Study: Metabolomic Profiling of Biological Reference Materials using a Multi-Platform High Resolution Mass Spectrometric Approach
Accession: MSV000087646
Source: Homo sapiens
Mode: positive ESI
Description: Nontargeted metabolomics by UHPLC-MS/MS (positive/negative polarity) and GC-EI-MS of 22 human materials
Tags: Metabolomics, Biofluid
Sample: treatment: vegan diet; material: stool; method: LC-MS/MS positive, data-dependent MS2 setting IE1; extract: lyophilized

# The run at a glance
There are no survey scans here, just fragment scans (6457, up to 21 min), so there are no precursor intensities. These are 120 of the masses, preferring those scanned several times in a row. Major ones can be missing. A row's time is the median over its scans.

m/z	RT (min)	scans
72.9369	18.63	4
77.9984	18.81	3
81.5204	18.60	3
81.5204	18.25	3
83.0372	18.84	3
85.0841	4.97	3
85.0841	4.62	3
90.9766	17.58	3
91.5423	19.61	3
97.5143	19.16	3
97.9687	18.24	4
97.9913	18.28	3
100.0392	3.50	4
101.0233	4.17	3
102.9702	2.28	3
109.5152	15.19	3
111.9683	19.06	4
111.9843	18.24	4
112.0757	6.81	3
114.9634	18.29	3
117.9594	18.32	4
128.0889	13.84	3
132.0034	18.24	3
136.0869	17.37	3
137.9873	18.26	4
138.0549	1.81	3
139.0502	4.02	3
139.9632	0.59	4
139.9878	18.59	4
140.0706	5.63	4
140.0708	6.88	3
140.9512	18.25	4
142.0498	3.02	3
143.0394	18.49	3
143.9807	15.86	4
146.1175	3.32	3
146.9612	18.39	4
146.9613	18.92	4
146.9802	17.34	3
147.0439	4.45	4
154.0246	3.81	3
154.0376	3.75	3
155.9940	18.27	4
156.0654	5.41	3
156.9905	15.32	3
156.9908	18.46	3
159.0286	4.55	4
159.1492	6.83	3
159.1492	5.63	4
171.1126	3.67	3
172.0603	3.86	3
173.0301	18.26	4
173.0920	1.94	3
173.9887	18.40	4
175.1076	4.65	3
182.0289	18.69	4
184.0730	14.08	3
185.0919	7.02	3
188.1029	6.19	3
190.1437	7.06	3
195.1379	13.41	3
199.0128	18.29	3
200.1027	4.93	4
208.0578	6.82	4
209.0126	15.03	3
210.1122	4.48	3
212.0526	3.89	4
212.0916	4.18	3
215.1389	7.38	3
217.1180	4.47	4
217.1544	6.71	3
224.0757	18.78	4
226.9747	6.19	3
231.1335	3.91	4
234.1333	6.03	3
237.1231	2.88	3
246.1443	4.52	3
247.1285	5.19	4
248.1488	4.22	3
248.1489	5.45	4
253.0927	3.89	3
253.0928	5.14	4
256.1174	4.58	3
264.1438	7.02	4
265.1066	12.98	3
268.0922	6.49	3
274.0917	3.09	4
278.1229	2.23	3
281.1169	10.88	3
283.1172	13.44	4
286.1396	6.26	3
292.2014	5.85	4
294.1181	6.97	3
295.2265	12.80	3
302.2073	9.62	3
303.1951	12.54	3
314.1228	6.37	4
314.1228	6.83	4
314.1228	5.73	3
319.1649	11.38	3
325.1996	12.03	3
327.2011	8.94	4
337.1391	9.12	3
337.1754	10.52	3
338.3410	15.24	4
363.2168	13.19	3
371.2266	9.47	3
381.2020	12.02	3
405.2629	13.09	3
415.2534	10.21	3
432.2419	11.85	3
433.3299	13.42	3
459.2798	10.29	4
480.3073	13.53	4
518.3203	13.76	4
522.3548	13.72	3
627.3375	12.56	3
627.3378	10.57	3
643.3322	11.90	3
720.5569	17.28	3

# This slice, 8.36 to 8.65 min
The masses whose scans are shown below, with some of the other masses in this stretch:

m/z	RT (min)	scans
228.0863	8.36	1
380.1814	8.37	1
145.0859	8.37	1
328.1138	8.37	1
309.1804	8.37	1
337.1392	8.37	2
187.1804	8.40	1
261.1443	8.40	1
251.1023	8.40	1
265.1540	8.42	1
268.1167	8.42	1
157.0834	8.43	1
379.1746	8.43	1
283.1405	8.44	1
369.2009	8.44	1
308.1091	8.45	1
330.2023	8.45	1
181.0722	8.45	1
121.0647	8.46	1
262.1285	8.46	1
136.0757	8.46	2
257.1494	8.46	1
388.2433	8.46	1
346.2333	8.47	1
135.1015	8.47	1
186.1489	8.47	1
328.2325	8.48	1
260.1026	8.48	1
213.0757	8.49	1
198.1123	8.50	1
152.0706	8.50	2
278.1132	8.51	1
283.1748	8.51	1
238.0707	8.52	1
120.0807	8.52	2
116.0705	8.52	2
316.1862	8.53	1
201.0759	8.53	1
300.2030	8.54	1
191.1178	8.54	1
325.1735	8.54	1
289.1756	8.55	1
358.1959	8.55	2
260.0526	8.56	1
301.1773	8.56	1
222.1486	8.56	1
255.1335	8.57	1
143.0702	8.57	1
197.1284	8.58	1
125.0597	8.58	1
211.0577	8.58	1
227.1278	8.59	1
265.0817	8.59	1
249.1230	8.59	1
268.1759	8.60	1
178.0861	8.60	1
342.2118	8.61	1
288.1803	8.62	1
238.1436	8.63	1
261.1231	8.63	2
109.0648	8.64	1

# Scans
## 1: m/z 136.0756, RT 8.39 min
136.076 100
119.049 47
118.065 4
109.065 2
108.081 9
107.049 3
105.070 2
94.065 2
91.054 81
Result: Composition C8H10NO+; not identified further. Estimated probability 1.00.
Peaks: 91.054 C7H7+ (CH3NO lost); 108.081 C7H10N+ (CO lost); 118.065 C8H8N+ (H2O lost); 119.049 C8H7O+ (NH3 lost); 136.076 C8H10NO+ (precursor)

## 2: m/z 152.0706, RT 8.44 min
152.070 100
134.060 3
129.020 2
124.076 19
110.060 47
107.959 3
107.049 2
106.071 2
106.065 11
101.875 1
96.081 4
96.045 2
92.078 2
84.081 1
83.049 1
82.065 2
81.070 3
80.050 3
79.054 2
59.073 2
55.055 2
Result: Composition C8H10NO2+; not identified further. Estimated probability 1.00.
Peaks: 80.050 C5H6N+ (C3H4O2 lost); 81.070 C6H9+ (C2HNO2 lost); 82.065 C5H8N+ (C3H2O2 lost); 96.081 C6H10N+ (C2O2 lost); 106.065 C7H8N+ (CH2O2 lost); 107.049 C7H7O+ (CH3NO lost); 110.060 C6H8NO+ (C2H2O lost); 124.076 C7H10NO+ (CO lost); 134.060 C8H8NO+ (H2O lost); 152.070 C8H10NO2+ (precursor)

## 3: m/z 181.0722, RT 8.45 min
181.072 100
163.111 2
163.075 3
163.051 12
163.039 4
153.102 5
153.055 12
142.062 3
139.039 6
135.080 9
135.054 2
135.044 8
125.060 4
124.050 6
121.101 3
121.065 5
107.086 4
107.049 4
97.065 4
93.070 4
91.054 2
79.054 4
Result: Tentative composition C7H9N4O2+. This spectrum alone may not be enough to confirm it.

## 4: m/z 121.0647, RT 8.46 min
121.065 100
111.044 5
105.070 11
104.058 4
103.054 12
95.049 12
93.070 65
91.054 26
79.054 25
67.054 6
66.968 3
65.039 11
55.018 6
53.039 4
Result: Composition C8H9O+; not identified further. Estimated probability 1.00.
Peaks: 53.039 C4H5+ (C4H4O lost); 55.018 C3H3O+ (C5H6 lost); 65.039 C5H5+ (C3H4O lost); 67.054 C5H7+ (C3H2O lost); 79.054 C6H7+ (C2H2O lost); 91.054 C7H7+ (CH2O lost); 93.070 C7H9+ (CO lost); 95.049 C6H7O+ (C2H2 lost); 103.054 C8H7+ (H2O lost); 121.065 C8H9O+ (precursor)

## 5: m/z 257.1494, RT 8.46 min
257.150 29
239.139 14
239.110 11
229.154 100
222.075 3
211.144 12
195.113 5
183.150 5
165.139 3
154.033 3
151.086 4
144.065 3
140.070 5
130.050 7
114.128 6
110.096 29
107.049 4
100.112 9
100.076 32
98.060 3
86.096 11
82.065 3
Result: Ion C12H21N2O4+, likely [M+H]+ of C12H20N2O4; structure open. Estimated probability 0.73. Class: Carboxylic acids and derivatives.
Peaks: 86.096 C5H12N+ (C7H9NO4 lost); 100.076 C5H10NO+ (C7H11NO3 lost); 100.112 C6H14N+ (C6H7NO4 lost); 110.096 C7H12N+ (C5H9NO4 lost); 114.128 C7H16N+ (C5H5NO4 lost); 130.050 C5H8NO3+ (C7H13NO lost); 140.070 C7H10NO2+ (C5H11NO2 lost); 183.150 C10H19N2O+ (C2H2O3 lost); 195.113 C10H15N2O2+ (C2H6O2 lost); 211.144 C11H19N2O2+ (CH2O2 lost); 229.154 C11H21N2O3+ (CO lost); 239.139 C12H19N2O3+ (H2O lost); 257.150 C12H21N2O4+ (precursor)

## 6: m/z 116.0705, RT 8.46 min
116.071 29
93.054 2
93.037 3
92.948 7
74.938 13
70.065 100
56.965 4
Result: Composition C5H10NO2+; not identified further. Possibly formed in the source. Estimated probability 1.00.
Peaks: 70.065 C4H8N+ (CH2O2 lost); 116.071 C5H10NO2+ (precursor)

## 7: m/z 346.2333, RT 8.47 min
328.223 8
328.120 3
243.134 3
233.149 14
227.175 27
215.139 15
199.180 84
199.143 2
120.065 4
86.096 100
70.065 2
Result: Tentatively Leu-Leu-Thr, CC(C)CC(N)C(=O)NC(CC(C)C)C(=O)NC(C(=O)O)C(C)O or a related isomer (C16H31N3O5, [M+H]+). Estimated probability 0.50.
Peaks: 86.096 C5H12N+; 199.180 C11H23N2O+ (C5H9NO4 lost); 215.139 C10H19N2O3+ (C6H13NO2 lost); 227.175 C12H23N2O2+ (C4H9NO3 lost); 233.149 C10H21N2O4+ (C6H11NO lost); 328.223 C16H30N3O4+ (H2O lost)

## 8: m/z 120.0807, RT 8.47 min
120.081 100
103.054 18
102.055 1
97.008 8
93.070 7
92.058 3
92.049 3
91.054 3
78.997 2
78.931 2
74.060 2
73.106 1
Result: Composition C8H10N+; not identified further. Estimated probability 0.98.
Peaks: 91.054 C7H7+ (CH3N lost); 92.049 C6H6N+ (C2H4 lost); 93.070 C7H9+ (HCN lost); 103.054 C8H7+ (NH3 lost); 120.081 C8H10N+ (precursor)

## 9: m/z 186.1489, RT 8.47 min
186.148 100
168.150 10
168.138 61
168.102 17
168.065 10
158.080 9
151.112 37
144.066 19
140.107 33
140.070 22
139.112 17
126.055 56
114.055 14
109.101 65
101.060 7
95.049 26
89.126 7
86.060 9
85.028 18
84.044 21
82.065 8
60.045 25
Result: Composition C10H20NO2+; not identified further. Estimated probability 1.00.
Candidates for C10H19NO2 [M+H]+, with the chance of each: 26% Atagabalin, CC1CC(CN)(CC(=O)O)CC1C; 74% none of these
Peaks: 60.045 C2H6NO+ (C8H14O lost); 82.065 C5H8N+ (C5H12O2 lost); 84.044 C4H6NO+ (C6H14O lost); 85.028 C4H5O2+ (C6H15N lost); 86.060 C4H8NO+ (C6H12O lost); 95.049 C6H7O+; 101.060 C5H9O2+ (C5H11N lost); 109.101 C8H13+ (C2H7NO2 lost); 114.055 C5H8NO2+ (C5H12 lost); 139.112 C9H15O+ (CH5NO lost); 140.107 C8H14NO+ (C2H6O lost); 151.112 C10H15O+ (H2O + NH3 lost); 168.138 C10H18NO+ (H2O lost); 186.148 C10H20NO2+ (precursor)

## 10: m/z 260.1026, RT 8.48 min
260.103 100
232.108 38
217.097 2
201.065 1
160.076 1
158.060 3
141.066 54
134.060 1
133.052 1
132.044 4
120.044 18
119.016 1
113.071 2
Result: Tentative composition C13H14N3O3+. Estimated probability 0.60.
Peaks: 120.044 C7H6NO+ (C6H8N2O2 lost); 132.044 C8H6NO+ (C5H8N2O2 lost); 141.066 C6H9N2O2+ (C7H5NO lost); 158.060 C10H8NO+ (C3H6N2O2 lost); 217.097 C12H13N2O2+ (HNCO lost); 232.108 C12H14N3O2+ (CO lost); 260.103 C13H14N3O3+ (precursor)

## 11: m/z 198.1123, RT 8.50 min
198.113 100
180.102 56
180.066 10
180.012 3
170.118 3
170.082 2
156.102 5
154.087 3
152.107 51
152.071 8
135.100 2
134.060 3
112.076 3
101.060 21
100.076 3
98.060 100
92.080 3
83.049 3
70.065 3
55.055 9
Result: Composition C10H16NO3+; not identified further. Estimated probability 1.00.
Candidates for C10H15NO3 [M+H]+, with the chance of each: 24% 5-(pent-4-ynoylamino)pentanoic acid, C#CCCC(=O)NCCCCC(=O)O; 76% none of these
Peaks: 55.055 C4H7+ (C6H9NO3 lost); 98.060 C5H8NO+ (C5H8O2 lost); 101.060 C5H9O2+ (C5H7NO lost); 152.071 C8H10NO2+ (C2H6O lost); 152.107 C9H14NO+ (CH2O2 lost); 156.102 C8H14NO2+ (C2H2O lost); 180.102 C10H14NO2+ (H2O lost); 198.113 C10H16NO3+ (precursor)

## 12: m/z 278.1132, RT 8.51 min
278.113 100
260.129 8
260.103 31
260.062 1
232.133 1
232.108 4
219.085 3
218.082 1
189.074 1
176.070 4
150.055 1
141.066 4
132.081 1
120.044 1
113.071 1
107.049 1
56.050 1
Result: Ion C13H16N3O4+, likely [M+H]+ of C13H15N3O4; structure open. Estimated probability 0.82.
Peaks: 141.066 C6H9N2O2+ (C7H7NO2 lost); 150.055 C8H8NO2+ (C5H8N2O2 lost); 176.070 C10H10NO2+ (C3H6N2O2 lost); 232.108 C12H14N3O2+ (CH2O2 lost); 260.103 C13H14N3O3+ (H2O lost); 278.113 C13H16N3O4+ (precursor)

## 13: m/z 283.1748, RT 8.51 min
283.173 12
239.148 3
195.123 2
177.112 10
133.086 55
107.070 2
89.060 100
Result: [M+H]+ of Hexaethylene glycol (C12H26O7); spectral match. OCCOCCOCCOCCOCCOCCO.
Peaks: 89.060 C4H9O2+ (*CCOCCO); 133.086 C6H13O3+ (*CCOCCOCCO); 177.112 C8H17O4+ (*CCOCCOCCOCCO); 195.123 C8H19O5+ (*OCCOCCOCCOCCO); 239.148 C10H23O6+ (C2H4O lost); 283.173 C12H27O7+ (precursor)

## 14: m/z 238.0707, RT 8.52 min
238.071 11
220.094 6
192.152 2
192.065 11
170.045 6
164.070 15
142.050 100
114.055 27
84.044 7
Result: [M+H]+ of C11H11NO5; best candidate, uncertain: O=C(CN1C(=O)CCC1C(=O)O)c1ccco1. Estimated probability 0.51.
Candidates for C11H11NO5 [M+H]+, with the chance of each: 51% O=C(CN1C(=O)CCC1C(=O)O)c1ccco1; 49% none of these
Peaks: 84.044 C4H6NO+ (C7H6O4 lost); 114.055 C5H8NO2+ (C6H4O3 lost); 142.050 C6H8NO3+ (C5H4O2 lost); 164.070 C9H10NO2+ (C2H2O3 lost); 170.045 C7H8NO4+ (C4H4O lost); 192.065 C10H10NO3+ (CH2O2 lost); 238.071 C11H12NO5+ (precursor)

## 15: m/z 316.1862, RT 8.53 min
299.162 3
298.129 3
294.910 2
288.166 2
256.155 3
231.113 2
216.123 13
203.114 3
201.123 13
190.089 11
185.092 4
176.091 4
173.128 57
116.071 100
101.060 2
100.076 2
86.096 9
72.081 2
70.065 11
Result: Ion C14H26N3O5+, likely [M+H]+ of C14H25N3O5; structure open. Estimated probability 0.97.
Candidates for C14H25N3O5 [M+H]+, with the chance of each: 22% Ser-Ile-Pro, CCC(C)C(NC(=O)C(N)CO)C(=O)N1CCCC1C(=O)O; 17% Ser-Leu-Pro, CC(C)CC(NC(=O)C(N)CO)C(=O)N1CCCC1C(=O)O; 61% none of these
Peaks: 70.065 C4H8N+; 86.096 C5H12N+; 116.071 C5H10NO2+; 173.128 C8H17N2O2+ (C6H9NO3 lost); 185.092 C8H13N2O3+ (C6H13NO2 lost); 201.123 C9H17N2O3+ (C5H9NO2 lost); 216.123 C10H18NO4+ (C4H8N2O lost)

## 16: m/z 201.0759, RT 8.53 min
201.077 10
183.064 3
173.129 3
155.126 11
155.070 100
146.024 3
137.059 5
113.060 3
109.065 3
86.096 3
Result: Composition C9H13O5+; not identified further. Estimated probability 0.95.
Peaks: 137.059 C8H9O2+ (CH2O2 + H2O lost); 155.070 C8H11O3+ (CH2O2 lost); 201.077 C9H13O5+ (precursor)

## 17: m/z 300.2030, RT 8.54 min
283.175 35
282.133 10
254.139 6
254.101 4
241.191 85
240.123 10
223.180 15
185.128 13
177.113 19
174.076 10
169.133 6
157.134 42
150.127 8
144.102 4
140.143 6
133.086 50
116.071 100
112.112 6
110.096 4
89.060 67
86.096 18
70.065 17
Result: Tentative composition C13H26N5O3+. Estimated probability 0.63.
Peaks: 70.065 C4H8N+; 86.096 C5H12N+; 110.096 C7H12N+ (C6H14N4O3 lost); 112.112 C7H14N+ (C6H12N4O3 lost); 116.071 C5H10NO2+ (C8H16N4O lost); 140.143 C9H18N+ (C4H8N4O3 lost); 144.102 C7H14NO2+ (C6H12N4O lost); 150.127 C10H16N+ (C3H10N4O3 lost); 157.134 C8H17N2O+ (C5H9N3O2 lost); 169.133 C9H17N2O+ (C4H9N3O2 lost); 185.128 C9H17N2O2+ (C4H9N3O lost)

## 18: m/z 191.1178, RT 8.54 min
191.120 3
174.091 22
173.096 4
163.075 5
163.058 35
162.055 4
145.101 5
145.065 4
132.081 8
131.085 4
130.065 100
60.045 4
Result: [M+H]+ of C11H14N2O; best candidate, uncertain: Tryptophanol, NC(CO)Cc1c[nH]c2ccccc12. Estimated probability 0.59.
Candidates for C11H14N2O [M+H]+, with the chance of each: 59% Tryptophanol, NC(CO)Cc1c[nH]c2ccccc12; 41% none of these
Peaks: 60.045 C2H6NO+ (C9H9N lost); 130.065 C9H8N+ (C2H7NO lost); 131.085 C10H11+ (CH4N2O lost); 132.081 C9H10N+ (C2H5NO lost); 174.091 C11H12NO+ (NH3 lost)

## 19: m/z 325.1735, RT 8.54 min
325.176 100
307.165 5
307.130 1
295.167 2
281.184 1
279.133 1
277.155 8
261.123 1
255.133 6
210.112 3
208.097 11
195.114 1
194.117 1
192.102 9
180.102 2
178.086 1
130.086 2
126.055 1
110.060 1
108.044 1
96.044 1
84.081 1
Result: Tentative composition C16H25N2O5+. Estimated probability 0.79.
Peaks: 84.081 C5H10N+; 96.044 C5H6NO+; 108.044 C6H6NO+; 110.060 C6H8NO+; 126.055 C6H8NO2+ (C10H17NO3 lost); 130.086 C6H12NO2+ (C10H13NO3 lost); 178.086 C10H12NO2+ (C6H13NO3 lost); 180.102 C10H14NO2+ (C6H11NO3 lost); 192.102 C11H14NO2+ (C5H11NO3 lost); 194.117 C11H16NO2+ (C5H9NO3 lost); 195.114 C10H15N2O2+ (C6H10O3 lost); 208.097 C11H14NO3+ (C5H11NO2 lost); 210.112 C11H16NO3+ (C5H9NO2 lost); 255.133 C12H19N2O4+ (C4H6O lost); 261.123 C14H17N2O3+; 277.155 C15H21N2O3+ (CH4O2 lost); 279.133 C14H19N2O4+ (C2H6O lost); 307.165 C16H23N2O4+ (H2O lost); 325.176 C16H25N2O5+ (precursor)

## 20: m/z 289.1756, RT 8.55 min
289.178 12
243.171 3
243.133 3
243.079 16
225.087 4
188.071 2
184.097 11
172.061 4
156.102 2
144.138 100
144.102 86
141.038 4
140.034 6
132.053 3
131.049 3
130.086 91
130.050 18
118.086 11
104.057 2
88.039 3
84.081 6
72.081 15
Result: Ion C13H25N2O5+, likely [M+H]+ of C13H24N2O5; structure open. Estimated probability 0.99. Class: Carboxylic acids and derivatives.
Peaks: 72.081 C4H10N+; 84.081 C5H10N+; 118.086 C5H12NO2+ (C8H13NO3 lost); 130.050 C5H8NO3+ (C8H17NO2 lost); 130.086 C6H12NO2+ (C7H13NO3 lost); 140.034 C6H6NO3+; 144.102 C7H14NO2+ (C6H11NO3 lost); 144.138 C8H18NO+ (C5H7NO4 lost); 184.097 C9H14NO3+ (C4H11NO2 lost); 289.178 C13H25N2O5+ (precursor)

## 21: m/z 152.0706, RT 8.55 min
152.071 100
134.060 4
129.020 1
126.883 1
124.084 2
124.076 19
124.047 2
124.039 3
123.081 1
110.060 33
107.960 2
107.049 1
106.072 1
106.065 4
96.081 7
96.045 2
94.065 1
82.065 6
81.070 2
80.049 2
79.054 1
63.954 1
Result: Composition C8H10NO2+; not identified further. Estimated probability 1.00.
Peaks: 80.049 C5H6N+ (C3H4O2 lost); 81.070 C6H9+ (C2HNO2 lost); 82.065 C5H8N+ (C3H2O2 lost); 96.045 C5H6NO+ (C3H4O lost); 96.081 C6H10N+ (C2O2 lost); 106.065 C7H8N+ (CH2O2 lost); 107.049 C7H7O+ (CH3NO lost); 110.060 C6H8NO+ (C2H2O lost); 124.039 C6H6NO2+ (C2H4 lost); 124.076 C7H10NO+ (CO lost); 134.060 C8H8NO+ (H2O lost); 152.071 C8H10NO2+ (precursor)

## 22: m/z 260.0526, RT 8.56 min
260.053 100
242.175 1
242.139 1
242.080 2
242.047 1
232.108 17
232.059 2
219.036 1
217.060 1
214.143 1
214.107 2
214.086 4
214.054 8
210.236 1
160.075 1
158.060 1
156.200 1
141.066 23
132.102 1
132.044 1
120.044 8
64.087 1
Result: Comes out with scan 14, and the two masses fit one molecule, C11H11NO5, as [M+H]+ there and [M+Na]+ here. That would make the ion C11H11NNaO5+.

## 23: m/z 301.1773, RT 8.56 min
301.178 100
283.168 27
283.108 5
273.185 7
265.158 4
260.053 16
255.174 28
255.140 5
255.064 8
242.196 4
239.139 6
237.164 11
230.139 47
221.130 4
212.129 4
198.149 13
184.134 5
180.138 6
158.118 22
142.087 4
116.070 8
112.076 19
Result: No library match. No confident formula. By mass alone: 158.118 C8H16NO2+, 142.087 C7H12NO2+, 116.070 C5H10NO2+, 112.076 C6H10NO+.

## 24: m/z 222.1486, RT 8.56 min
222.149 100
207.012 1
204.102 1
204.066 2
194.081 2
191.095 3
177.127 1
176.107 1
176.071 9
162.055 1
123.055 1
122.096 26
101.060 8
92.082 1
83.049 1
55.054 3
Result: Composition C13H20NO2+; not identified further. Estimated probability 0.99.
Peaks: 55.054 C4H7+ (C9H13NO2 lost); 83.049 C5H7O+ (C8H13NO lost); 101.060 C5H9O2+ (C8H11N lost); 122.096 C8H12N+ (C5H8O2 lost); 222.149 C13H20NO2+ (precursor)

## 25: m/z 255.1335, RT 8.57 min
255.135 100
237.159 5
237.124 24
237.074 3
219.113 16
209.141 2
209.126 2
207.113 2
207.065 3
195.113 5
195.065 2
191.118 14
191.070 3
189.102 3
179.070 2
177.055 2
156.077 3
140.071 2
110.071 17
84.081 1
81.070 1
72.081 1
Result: Ion C12H19N2O4+, likely [M+H]+ of C12H18N2O4; structure open. Estimated probability 0.82.
Peaks: 72.081 C4H10N+ (C8H9NO4 lost); 81.070 C6H9+ (C6H10N2O4 lost); 84.081 C5H10N+ (C7H9NO4 lost); 140.071 C7H10NO2+ (C5H9NO2 lost); 177.055 C10H9O3+; 179.070 C10H11O3+ (C2H8N2O lost); 189.102 C11H13N2O+; 191.070 C11H11O3+; 191.118 C11H15N2O+ (CH2O2 + H2O lost); 195.065 C10H11O4+ (C2H8N2 lost); 195.113 C10H15N2O2+ (C2H4O2 lost); 207.113 C11H15N2O2+ (CH4O2 lost); 219.113 C12H15N2O2+ (2 H2O lost); 237.124 C12H17N2O3+ (H2O lost); 255.135 C12H19N2O4+ (precursor)

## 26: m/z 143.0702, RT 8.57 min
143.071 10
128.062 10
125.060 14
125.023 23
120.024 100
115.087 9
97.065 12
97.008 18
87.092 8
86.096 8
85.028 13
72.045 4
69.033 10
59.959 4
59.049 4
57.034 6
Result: Tentative composition C7H11O3+.

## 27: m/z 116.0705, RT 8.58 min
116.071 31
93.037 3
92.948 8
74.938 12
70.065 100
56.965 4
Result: [M+H]+ of C5H9NO2; probably Proline, O=C(O)C1CCCN1 or a near isomer. Estimated probability 0.86. Class: Carboxylic acids and derivatives.
Candidates for C5H9NO2 [M+H]+, with the chance of each: 48% Proline, O=C(O)C1CCCN1; 52% none of these
Peaks: 70.065 C4H8N+ (CH2O2 lost); 116.071 C5H10NO2+ (precursor)

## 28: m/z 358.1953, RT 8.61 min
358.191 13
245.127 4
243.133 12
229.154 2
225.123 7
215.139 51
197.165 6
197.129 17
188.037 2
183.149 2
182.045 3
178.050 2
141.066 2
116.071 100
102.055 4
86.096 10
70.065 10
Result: Tentatively Glu-Ile-Pro, CCC(C)C(NC(=O)C(N)CCC(=O)O)C(=O)N1CCCC1C(=O)O or a related isomer (C16H27N3O6, [M+H]+). Estimated probability 0.50.
Candidates for C16H27N3O6 [M+H]+, with the chance of each: 24% Glu-Ile-Pro, CCC(C)C(NC(=O)C(N)CCC(=O)O)C(=O)N1CCCC1C(=O)O; 11% Glu-Leu-Pro, CC(C)CC(NC(=O)C(N)CCC(=O)O)C(=O)N1CCCC1C(=O)O; 65% none of these
Peaks: 70.065 C4H8N+; 86.096 C5H12N+; 116.071 C5H10NO2+; 197.129 C10H17N2O2+ (C6H11NO4 lost); 197.165 C11H21N2O+ (C5H7NO5 lost); 215.139 C10H19N2O3+ (C6H9NO3 lost); 225.123 C11H17N2O3+ (C5H11NO3 lost); 243.133 C11H19N2O4+ (C5H9NO2 lost)

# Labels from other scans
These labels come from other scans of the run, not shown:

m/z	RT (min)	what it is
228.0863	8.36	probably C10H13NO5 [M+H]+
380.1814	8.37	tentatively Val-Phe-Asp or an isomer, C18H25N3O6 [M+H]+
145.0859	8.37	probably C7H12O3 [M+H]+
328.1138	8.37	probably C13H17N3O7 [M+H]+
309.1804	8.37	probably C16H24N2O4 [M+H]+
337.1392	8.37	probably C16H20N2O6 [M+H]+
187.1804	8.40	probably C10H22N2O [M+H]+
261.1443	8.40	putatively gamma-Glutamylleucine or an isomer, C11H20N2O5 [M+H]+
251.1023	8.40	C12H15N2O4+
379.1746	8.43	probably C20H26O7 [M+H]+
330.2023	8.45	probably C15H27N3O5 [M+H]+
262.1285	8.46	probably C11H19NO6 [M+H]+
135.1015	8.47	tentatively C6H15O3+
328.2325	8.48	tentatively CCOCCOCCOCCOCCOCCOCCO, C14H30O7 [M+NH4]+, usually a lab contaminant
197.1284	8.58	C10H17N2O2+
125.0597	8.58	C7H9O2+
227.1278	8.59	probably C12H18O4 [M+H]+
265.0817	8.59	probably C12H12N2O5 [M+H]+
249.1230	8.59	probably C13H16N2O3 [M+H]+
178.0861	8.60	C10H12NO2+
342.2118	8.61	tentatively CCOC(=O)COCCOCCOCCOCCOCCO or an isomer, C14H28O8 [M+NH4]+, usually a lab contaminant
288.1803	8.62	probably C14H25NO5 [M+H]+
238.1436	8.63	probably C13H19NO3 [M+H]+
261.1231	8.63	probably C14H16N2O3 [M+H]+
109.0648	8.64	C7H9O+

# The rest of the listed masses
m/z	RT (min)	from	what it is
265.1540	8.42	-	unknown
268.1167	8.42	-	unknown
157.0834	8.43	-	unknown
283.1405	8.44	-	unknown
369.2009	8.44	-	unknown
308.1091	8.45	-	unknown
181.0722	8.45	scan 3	tentatively C7H9N4O2+
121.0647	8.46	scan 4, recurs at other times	C8H9O+ (perhaps background, or a peak's tail)
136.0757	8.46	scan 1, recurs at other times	C8H10NO+ (perhaps background, or a peak's tail)
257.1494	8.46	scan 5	probably C12H20N2O4 [M+H]+
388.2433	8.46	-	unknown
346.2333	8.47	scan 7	tentatively Leu-Leu-Thr or an isomer, C16H31N3O5 [M+H]+
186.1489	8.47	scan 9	C10H20NO2+
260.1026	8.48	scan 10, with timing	probably [M+H-H2O]+ of the molecule that gives 278.1132 (C13H15N3O4)
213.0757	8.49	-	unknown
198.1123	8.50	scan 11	C10H16NO3+
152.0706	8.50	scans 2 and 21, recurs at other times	C8H10NO2+ (perhaps background, or a peak's tail)
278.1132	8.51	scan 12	probably C13H15N3O4 [M+H]+
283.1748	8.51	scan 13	putatively Hexaethylene glycol, C12H26O7 [M+H]+, usually a lab contaminant
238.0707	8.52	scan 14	tentatively O=C(CN1C(=O)CCC1C(=O)O)c1ccco1, C11H11NO5 [M+H]+
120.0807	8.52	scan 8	C8H10N+
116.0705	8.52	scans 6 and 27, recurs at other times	likely Proline or an isomer, C5H9NO2 [M+H]+ (perhaps background, or a peak's tail)
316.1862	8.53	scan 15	probably C14H25N3O5 [M+H]+
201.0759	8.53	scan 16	C9H13O5+
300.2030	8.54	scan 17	tentatively C13H26N5O3+
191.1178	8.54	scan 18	tentatively Tryptophanol, C11H14N2O [M+H]+
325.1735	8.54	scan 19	tentatively C16H25N2O5+
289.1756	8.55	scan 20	probably C13H24N2O5 [M+H]+
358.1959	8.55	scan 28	tentatively Glu-Ile-Pro or an isomer, C16H27N3O6 [M+H]+
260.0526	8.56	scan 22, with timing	probably [M+Na]+ of the molecule that gives 238.0707 (tentatively O=C(CN1C(=O)CCC1C(=O)O)c1ccco1)
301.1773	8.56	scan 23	unknown
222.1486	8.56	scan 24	C13H20NO2+
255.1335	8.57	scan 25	probably C12H18N2O4 [M+H]+
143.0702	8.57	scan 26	tentatively C7H11O3+
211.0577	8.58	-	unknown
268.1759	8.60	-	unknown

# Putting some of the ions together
- At 8.51 min, 2 masses probably come from one molecule, C13H15N3O4: 278.1132 [M+H]+ and 260.1026 [M+H-H2O]+.
- At 8.52 min, 2 masses probably come from one molecule, tentatively O=C(CN1C(=O)CCC1C(=O)O)c1ccco1 (C11H11NO5): 238.0707 [M+H]+ and 260.0526 [M+Na]+.